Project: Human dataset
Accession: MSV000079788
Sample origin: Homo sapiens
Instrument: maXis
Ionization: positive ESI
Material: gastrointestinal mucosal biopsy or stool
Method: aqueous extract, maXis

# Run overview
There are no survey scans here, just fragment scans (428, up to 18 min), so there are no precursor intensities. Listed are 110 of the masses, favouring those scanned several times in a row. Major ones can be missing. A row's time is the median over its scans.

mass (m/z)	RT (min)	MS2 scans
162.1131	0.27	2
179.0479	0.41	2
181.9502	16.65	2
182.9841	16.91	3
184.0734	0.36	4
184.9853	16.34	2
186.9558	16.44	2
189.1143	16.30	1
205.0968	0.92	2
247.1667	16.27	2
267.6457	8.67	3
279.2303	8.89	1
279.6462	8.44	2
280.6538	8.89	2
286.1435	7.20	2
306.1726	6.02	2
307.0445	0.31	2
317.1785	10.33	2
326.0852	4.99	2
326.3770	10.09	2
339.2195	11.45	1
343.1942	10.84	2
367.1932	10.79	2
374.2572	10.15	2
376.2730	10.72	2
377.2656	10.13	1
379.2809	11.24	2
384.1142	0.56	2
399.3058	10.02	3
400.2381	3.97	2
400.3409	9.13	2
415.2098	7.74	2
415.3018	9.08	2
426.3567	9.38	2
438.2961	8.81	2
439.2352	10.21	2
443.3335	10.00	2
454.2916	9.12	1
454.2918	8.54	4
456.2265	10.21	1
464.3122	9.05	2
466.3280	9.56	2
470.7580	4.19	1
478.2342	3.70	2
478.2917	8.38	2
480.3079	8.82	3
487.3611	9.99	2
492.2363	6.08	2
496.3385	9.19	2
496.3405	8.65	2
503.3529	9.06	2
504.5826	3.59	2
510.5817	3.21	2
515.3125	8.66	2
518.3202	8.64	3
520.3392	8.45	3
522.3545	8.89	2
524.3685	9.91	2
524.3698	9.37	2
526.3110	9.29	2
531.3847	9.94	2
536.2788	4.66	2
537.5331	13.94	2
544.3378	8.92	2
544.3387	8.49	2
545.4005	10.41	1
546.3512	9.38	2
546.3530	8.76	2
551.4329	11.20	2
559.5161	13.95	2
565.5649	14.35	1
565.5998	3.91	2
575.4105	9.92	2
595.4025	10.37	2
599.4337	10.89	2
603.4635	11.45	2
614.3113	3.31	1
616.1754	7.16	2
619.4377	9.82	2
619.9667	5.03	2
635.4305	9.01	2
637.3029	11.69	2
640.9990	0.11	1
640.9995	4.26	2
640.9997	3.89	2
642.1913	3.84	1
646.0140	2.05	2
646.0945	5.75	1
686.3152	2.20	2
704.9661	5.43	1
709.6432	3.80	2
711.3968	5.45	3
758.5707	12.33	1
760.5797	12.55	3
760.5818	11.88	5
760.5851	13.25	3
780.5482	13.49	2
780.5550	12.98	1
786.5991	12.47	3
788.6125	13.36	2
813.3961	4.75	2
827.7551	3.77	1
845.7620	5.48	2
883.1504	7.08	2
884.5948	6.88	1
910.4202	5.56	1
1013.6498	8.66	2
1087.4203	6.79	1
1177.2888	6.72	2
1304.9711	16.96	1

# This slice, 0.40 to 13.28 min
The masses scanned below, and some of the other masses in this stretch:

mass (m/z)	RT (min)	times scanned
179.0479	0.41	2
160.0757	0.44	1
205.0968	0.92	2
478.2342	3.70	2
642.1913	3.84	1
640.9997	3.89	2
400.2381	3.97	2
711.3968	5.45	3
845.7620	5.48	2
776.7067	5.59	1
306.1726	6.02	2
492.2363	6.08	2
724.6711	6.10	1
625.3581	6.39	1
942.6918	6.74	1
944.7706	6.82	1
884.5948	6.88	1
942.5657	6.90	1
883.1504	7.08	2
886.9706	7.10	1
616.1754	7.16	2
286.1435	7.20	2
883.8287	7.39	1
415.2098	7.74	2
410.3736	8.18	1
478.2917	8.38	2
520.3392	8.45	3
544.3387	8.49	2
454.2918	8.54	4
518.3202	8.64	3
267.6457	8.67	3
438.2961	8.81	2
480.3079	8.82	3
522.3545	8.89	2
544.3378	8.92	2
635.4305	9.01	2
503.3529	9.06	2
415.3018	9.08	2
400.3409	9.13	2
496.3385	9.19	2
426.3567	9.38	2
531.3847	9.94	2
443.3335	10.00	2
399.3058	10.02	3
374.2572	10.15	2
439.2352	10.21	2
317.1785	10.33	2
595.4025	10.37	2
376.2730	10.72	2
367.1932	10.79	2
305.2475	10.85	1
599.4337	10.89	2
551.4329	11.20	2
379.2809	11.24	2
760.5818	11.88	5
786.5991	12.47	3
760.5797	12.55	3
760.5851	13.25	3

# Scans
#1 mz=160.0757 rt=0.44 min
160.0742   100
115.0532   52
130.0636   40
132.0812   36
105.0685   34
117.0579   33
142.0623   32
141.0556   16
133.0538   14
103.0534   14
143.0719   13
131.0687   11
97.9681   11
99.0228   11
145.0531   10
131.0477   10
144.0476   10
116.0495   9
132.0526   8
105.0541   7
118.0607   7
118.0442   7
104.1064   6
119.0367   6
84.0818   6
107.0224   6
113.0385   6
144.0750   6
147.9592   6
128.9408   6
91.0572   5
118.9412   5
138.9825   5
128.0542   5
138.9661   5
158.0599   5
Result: Composition C10H10NO+; not identified further.
Fragment ions:
160.0742: C10H10NO+ (precursor)
132.0812: C9H10N+ (loss of CO)
131.0477: C9H7O+ (loss of CH3N)
130.0636: C9H8N+ (loss of CH2O)
116.0495: C8H6N+ (loss of C2H4O)
115.0532: C9H7+ (loss of CH3NO)
113.0385: C9H5+ (loss of CH5NO)
105.0685: C8H9+ (loss of C2HNO)
103.0534: C8H7+ (loss of C2H3NO)

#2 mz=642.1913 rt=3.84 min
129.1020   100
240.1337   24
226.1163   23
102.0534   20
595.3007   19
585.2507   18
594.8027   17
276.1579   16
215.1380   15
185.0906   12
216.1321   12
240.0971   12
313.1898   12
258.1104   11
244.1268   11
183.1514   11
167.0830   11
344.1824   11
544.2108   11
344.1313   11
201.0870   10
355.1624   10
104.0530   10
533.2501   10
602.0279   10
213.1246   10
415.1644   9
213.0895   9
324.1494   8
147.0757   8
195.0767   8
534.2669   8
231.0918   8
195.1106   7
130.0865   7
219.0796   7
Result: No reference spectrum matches. Formula: undetermined. Mass differences fit H3PO4 to 544.2108. Fragments with one fitting formula: 102.0534 C4H8NO2+.

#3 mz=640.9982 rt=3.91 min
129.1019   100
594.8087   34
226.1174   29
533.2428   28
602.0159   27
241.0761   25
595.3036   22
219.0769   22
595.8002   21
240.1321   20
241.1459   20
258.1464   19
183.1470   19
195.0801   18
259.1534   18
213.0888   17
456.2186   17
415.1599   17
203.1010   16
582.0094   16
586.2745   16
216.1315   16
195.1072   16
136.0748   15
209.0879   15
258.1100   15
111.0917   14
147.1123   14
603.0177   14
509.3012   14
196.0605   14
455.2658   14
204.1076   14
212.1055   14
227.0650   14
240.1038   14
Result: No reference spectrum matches. Formula: undetermined. Fragments with one fitting formula: 111.0917 C6H11N2+.

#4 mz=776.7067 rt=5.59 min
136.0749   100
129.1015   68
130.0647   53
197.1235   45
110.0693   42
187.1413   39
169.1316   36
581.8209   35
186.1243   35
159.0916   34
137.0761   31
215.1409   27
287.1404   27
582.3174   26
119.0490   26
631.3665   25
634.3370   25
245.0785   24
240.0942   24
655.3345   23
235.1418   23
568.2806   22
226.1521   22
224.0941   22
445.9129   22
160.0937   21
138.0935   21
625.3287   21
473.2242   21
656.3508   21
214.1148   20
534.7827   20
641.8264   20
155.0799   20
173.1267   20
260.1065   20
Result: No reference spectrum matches. Formula: undetermined. Fragments with one fitting formula: 130.0647 C9H8N+. Commonly read as 130.0647 (indole methylene), though other structures fit.

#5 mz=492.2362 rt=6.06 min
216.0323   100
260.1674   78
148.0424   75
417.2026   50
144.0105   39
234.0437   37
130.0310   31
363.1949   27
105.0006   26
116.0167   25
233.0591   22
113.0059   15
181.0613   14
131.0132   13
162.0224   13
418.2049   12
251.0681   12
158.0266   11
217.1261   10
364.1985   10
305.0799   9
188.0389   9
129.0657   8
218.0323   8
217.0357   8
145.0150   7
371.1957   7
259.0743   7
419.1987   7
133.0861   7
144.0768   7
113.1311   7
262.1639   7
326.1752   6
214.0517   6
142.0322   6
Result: Ion C21H38N3O8S+, likely [M+H]+ of C21H37N3O8S; structure open. Likely class: Carboxylic acids and derivatives.
Candidates for C21H37N3O8S [M+H]+, with the chance of each:
CCCCCCCCOC(=O)CCSCC(NC(=O)CCC(N)C(=O)O)C(=O)NCC(=O)O (in silico) (0.11)
CCCCC(CC)COC(=O)CCSCC(NC(=O)CCC(N)C(=O)O)C(=O)NCC(=O)O (in silico) (0.06)
not listed (0.83)
Fragment ions:
417.2026: C19H33N2O6S+ (loss of C2H5NO2)
363.1949: C16H31N2O5S+
305.0799: C11H17N2O6S+
260.1674: C13H26NO2S+
234.0437: C8H12NO5S+
218.0323: C4H12NO7S+
217.1261: C11H21O2S+
216.0323: C8H10NO4S+
214.0517: C9H12NO3S+
188.0389: C3H10NO8+
181.0613: C8H9N2O3+
162.0224: C5H8NO3S+
158.0266: C6H8NO2S+
148.0424: C5H10NO2S+
144.0768: C5H10N3O2+
144.0105: C5H6NO2S+
142.0322: C6H8NOS+
133.0861: C6H13O3+
130.0310: C5H8NOS+
129.0657: C5H9N2O2+
116.0167: C4H6NOS+
113.1311: C8H17+
113.0059: C5H5OS+
105.0006: C3H5O2S+

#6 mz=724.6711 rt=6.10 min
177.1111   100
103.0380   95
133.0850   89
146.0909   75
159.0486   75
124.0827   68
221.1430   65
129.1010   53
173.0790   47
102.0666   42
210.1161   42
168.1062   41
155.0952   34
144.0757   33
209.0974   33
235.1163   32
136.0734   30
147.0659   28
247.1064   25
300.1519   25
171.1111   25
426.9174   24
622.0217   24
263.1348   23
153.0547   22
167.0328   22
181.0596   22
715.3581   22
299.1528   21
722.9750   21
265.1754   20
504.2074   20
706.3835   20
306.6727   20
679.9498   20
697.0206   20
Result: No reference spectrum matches. Formula: undetermined. Fragments with one fitting formula: 146.0909 C5H12N3O2+, 103.0380 C4H7O3+.

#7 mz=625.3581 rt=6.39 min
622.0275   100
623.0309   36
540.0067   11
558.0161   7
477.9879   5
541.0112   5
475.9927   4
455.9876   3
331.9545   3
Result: Best ion formula, uncertain: C28H58NaO11S+. This spectrum alone may not be enough to confirm it. Some main peaks are unassigned, so the spectrum may be mixed.

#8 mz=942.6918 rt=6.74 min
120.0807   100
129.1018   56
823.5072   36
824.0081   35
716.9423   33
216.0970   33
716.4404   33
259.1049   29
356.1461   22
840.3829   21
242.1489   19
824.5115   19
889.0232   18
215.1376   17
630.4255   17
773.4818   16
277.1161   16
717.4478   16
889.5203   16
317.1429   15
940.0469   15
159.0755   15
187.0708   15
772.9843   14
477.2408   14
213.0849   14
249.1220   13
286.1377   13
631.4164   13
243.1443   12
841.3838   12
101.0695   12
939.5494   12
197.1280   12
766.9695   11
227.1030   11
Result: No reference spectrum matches. Formula: undetermined. Fragments with one fitting formula: 120.0807 C8H10N+, 101.0695 C4H9N2O+. Commonly read as 120.0807 (phenylalanine immonium), though other structures fit.

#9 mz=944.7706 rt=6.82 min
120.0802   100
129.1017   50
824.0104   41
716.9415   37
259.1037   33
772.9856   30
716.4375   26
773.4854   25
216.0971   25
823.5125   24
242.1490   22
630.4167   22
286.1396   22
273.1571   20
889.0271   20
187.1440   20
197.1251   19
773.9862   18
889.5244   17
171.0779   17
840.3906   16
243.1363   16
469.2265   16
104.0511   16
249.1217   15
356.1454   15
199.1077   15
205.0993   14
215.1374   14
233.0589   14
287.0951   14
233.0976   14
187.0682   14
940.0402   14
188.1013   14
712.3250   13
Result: Best ion formula, uncertain: C61H102NO6+. Some main peaks are unassigned, so the spectrum may be mixed.

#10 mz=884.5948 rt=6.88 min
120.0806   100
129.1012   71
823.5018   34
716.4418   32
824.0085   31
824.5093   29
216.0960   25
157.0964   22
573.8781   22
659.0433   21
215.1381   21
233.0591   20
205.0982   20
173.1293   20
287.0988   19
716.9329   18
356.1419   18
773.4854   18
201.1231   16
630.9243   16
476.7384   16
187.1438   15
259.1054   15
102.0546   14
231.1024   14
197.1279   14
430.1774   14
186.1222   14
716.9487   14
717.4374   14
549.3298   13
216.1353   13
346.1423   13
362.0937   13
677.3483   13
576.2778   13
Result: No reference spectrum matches. Formula: undetermined. Fragments with one fitting formula: 120.0806 C8H10N+, 102.0546 C4H8NO2+. Commonly read as 120.0806 (phenylalanine immonium), though other structures fit.

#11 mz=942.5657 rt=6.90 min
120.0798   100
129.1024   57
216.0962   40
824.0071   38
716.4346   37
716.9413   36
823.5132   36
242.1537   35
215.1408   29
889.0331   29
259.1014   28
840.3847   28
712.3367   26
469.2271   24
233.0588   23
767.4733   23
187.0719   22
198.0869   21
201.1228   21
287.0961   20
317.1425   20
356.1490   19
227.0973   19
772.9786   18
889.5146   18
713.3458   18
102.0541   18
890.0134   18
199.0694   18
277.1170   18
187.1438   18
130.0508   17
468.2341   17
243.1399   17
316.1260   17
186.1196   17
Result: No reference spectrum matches. Formula: undetermined. Fragments with one fitting formula: 102.0541 C4H8NO2+.

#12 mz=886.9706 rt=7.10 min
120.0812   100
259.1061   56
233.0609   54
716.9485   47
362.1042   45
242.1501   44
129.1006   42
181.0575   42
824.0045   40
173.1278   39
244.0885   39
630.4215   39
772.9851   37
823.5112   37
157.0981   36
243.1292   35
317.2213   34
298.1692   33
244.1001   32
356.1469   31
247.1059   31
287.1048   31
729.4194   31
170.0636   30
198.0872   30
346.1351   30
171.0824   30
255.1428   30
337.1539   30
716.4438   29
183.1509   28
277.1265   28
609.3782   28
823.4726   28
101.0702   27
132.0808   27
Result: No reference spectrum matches. Formula: undetermined. Fragments with one fitting formula: 132.0808 C9H10N+, 120.0812 C8H10N+, 101.0702 C4H9N2O+. Commonly read as 120.0812 (phenylalanine immonium), though other structures fit.

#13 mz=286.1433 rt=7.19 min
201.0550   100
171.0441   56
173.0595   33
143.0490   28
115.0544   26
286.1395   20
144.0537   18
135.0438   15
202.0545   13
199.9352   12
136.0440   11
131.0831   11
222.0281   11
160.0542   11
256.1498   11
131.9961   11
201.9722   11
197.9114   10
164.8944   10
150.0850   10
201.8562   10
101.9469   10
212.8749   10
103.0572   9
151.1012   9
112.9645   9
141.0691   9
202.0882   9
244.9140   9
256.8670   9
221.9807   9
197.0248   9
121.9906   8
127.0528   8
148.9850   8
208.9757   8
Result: Composition C17H20NO3+; not identified further. Likely class: Benzodioxoles.
Fragment ions:
286.1395: C17H20NO3+ (precursor)
201.0550: C12H9O3+ (loss of C5H11N)
173.0595: C11H9O2+
171.0441: C11H7O2+
143.0490: C10H7O+
141.0691: C11H9+
135.0438: C8H7O2+
127.0528: C10H7+
115.0544: C9H7+

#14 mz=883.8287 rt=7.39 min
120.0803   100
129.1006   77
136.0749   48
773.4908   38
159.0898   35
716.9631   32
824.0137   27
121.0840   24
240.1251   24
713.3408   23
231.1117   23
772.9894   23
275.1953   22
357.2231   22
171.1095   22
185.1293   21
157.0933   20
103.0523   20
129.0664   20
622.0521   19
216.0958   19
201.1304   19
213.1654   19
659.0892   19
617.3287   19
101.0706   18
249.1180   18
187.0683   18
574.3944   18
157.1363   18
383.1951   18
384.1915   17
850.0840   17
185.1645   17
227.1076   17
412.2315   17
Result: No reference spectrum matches. Formula: undetermined. Fragments with one fitting formula: 120.0803 C8H10N+, 101.0706 C4H9N2O+. Commonly read as 120.0803 (phenylalanine immonium), though other structures fit.

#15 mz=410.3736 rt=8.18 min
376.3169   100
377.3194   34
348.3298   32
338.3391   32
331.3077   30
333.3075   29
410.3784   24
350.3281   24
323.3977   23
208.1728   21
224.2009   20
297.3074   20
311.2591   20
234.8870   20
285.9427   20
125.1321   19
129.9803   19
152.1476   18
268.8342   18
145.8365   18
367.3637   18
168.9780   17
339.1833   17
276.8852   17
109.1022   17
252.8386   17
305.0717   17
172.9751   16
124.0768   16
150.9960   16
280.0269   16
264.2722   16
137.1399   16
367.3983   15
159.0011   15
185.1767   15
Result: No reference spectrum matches. Formula: undetermined. Fragments with one fitting formula: 125.1321 C9H17+, 109.1022 C8H13+.

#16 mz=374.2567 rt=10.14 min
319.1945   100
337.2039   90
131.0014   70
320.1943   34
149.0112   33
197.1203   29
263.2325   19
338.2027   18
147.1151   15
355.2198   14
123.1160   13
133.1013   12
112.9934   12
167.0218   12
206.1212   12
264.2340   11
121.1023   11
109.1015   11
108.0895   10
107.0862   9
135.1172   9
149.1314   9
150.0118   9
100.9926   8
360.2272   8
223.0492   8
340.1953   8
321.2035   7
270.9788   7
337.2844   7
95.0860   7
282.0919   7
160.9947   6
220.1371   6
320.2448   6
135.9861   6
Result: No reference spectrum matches. Formula: undetermined. Fragments with one fitting formula: 135.1172 C10H15+, 133.1013 C10H13+, 109.1015 C8H13+, 107.0862 C8H11+, 95.0860 C7H11+.

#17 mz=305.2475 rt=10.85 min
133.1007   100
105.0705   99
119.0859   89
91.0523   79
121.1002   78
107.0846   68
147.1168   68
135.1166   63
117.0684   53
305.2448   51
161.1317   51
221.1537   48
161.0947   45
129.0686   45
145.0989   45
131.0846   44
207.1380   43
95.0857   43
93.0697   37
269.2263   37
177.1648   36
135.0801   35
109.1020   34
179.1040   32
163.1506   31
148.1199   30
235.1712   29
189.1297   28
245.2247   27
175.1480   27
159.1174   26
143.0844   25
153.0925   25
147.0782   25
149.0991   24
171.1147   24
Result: [M+H]+ of C20H32O2. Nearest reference: FA 20:4; the fit is partial.
Fragment ions:
305.2448: C20H33O2+ (precursor)
269.2263: C20H29+ (loss of 2 H2O)
245.2247: C18H29+ (loss of C2H4O2)
221.1537: C14H21O2+ (loss of C6H12)
207.1380: C13H19O2+ (loss of C7H14)
177.1648: C13H21+
175.1480: C13H19+
161.1317: C12H17+
161.0947: C11H13O+
147.1168: C11H15+
135.1166: C10H15+
135.0801: C9H11O+
133.1007: C10H13+
131.0846: C10H11+
121.1002: C9H13+
119.0859: C9H11+
109.1020: C8H13+
107.0846: C8H11+
105.0705: C8H9+
95.0857: C7H11+
93.0697: C7H9+

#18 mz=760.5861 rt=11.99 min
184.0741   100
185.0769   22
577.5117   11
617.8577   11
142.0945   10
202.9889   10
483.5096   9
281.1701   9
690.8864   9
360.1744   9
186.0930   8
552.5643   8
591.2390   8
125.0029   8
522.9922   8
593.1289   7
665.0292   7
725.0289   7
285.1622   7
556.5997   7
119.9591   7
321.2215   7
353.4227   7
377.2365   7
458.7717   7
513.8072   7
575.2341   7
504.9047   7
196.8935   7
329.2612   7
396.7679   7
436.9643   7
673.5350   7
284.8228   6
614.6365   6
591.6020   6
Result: [M+H]+ of PC 34:1, C42H82NO8P (rule-based lipid annotation).
Fragment ions:
483.5096: C32H67O2+
321.2215: C23H29O+

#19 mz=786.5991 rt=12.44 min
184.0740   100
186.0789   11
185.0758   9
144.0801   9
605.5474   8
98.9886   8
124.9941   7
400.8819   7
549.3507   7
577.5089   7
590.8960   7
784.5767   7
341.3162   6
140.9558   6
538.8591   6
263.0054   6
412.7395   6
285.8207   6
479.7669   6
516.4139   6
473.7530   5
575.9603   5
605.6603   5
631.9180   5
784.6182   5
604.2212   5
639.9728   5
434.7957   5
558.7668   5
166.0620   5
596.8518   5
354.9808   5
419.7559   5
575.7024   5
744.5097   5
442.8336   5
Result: [M+H]+ of PC 36:2, C44H84NO8P (rule-based lipid annotation).
Fragment ions:
605.6603: C42H85O+
605.5474: C39H73O4+
549.3507: C28H54O8P+
516.4139: C29H59NO4P+
166.0620: C5H13NO3P+
144.0801: C10H10N+

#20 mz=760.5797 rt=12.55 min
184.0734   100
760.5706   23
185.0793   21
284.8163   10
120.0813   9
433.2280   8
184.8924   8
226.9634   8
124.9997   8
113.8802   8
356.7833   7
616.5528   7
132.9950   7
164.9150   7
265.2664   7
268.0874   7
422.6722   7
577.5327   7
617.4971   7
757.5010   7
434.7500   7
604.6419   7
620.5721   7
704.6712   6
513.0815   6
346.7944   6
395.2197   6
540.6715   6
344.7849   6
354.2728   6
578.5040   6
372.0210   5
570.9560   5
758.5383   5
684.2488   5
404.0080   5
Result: phosphatidylcholine; PC 34:1; C42H82NO8P; [M+H]+.
Fragment ions:
620.5721: C36H79NO4P+
604.6419: C41H82NO+
354.2728: C17H41NO4P+
184.0734: C5H15NO4P+
124.9997: C2H6O4P+
120.0813: C8H10N+

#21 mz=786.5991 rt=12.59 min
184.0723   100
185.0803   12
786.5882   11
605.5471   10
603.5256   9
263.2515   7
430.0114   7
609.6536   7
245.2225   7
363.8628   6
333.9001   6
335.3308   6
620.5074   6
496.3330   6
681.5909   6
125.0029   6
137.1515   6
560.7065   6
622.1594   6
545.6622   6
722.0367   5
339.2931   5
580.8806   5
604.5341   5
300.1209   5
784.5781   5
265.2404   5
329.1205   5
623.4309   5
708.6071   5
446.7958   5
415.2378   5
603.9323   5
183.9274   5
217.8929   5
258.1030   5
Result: Fragments are those of a phosphatidylcholine. Mass fits PC 36:2, C44H84NO8P, as [M+H]+.
Fragment ions:
681.5909: C42H82O4P+
609.6536: C41H85O2+
605.5471: C39H73O4+
335.3308: C23H43O+
185.0803: C9H13O4+
184.0723: C5H15NO4P+

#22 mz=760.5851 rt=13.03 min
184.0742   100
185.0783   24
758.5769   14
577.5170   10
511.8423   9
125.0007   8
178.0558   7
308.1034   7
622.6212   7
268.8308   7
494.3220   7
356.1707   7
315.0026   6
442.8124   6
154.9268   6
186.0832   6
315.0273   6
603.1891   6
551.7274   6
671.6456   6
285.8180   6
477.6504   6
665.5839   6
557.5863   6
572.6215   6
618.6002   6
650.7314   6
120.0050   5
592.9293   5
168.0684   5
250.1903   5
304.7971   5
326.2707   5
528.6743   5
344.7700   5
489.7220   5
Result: Lipid: PC 34:1 (C42H82NO8P, [M+H]+).
Fragment ions:
577.5170: C37H69O4+
494.3220: C24H49NO7P+
326.2707: C19H36NO3+
308.1034: C15H19NO4P+
125.0007: C2H6O4P+

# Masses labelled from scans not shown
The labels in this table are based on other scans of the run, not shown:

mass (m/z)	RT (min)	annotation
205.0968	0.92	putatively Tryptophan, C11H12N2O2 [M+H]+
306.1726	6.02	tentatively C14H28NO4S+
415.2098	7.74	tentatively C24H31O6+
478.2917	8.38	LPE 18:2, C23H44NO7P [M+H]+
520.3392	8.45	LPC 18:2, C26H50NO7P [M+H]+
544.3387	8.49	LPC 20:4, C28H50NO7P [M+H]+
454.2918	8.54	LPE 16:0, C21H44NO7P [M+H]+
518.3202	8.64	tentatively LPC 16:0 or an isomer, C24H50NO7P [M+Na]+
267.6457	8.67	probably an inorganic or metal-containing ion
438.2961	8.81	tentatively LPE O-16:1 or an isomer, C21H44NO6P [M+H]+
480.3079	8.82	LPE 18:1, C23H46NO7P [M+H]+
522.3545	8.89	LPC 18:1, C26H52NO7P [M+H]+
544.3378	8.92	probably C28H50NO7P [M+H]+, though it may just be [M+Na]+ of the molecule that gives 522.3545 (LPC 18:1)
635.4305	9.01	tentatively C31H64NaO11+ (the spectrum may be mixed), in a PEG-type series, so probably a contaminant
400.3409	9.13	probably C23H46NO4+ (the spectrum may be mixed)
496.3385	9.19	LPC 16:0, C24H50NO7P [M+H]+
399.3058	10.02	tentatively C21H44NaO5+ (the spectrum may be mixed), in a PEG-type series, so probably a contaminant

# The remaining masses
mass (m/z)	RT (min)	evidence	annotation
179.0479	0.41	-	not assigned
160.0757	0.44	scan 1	C10H10NO+
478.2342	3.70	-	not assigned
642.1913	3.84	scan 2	not assigned
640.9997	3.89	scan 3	not assigned
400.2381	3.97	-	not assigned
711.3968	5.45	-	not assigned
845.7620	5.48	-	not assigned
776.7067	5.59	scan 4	not assigned
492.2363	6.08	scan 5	probably C21H37N3O8S [M+H]+
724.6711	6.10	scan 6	not assigned
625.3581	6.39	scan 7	tentatively C28H58NaO11S+ (the spectrum may be mixed)
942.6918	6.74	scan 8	not assigned
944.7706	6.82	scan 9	tentatively C61H102NO6+ (the spectrum may be mixed)
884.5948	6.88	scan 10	not assigned
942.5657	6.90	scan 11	not assigned
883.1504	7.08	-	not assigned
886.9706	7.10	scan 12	not assigned
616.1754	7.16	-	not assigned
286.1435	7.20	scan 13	C17H20NO3+
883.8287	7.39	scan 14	not assigned
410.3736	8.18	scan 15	not assigned
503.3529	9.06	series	probably an ethoxylated polymer, in a series 44.026 Da apart in neutral mass
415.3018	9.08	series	probably an ethoxylated polymer, in a series 44.026 Da apart in neutral mass
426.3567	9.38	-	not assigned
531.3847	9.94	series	probably an ethoxylated polymer, in a series 44.026 Da apart in neutral mass
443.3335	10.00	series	probably an ethoxylated polymer, in a series 44.026 Da apart in neutral mass
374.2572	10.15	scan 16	not assigned
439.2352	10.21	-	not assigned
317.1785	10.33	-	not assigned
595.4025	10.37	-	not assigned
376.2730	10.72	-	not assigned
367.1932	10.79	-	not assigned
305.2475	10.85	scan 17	tentatively FA 20:4 or an isomer, C20H32O2 [M+H]+
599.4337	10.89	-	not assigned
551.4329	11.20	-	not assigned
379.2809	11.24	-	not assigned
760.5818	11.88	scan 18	PC 34:1, C42H82NO8P [M+H]+
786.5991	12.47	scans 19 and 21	PC 36:2, C44H84NO8P [M+H]+
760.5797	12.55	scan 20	PC 34:1, C42H82NO8P [M+H]+
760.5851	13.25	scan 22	PC 34:1, C42H82NO8P [M+H]+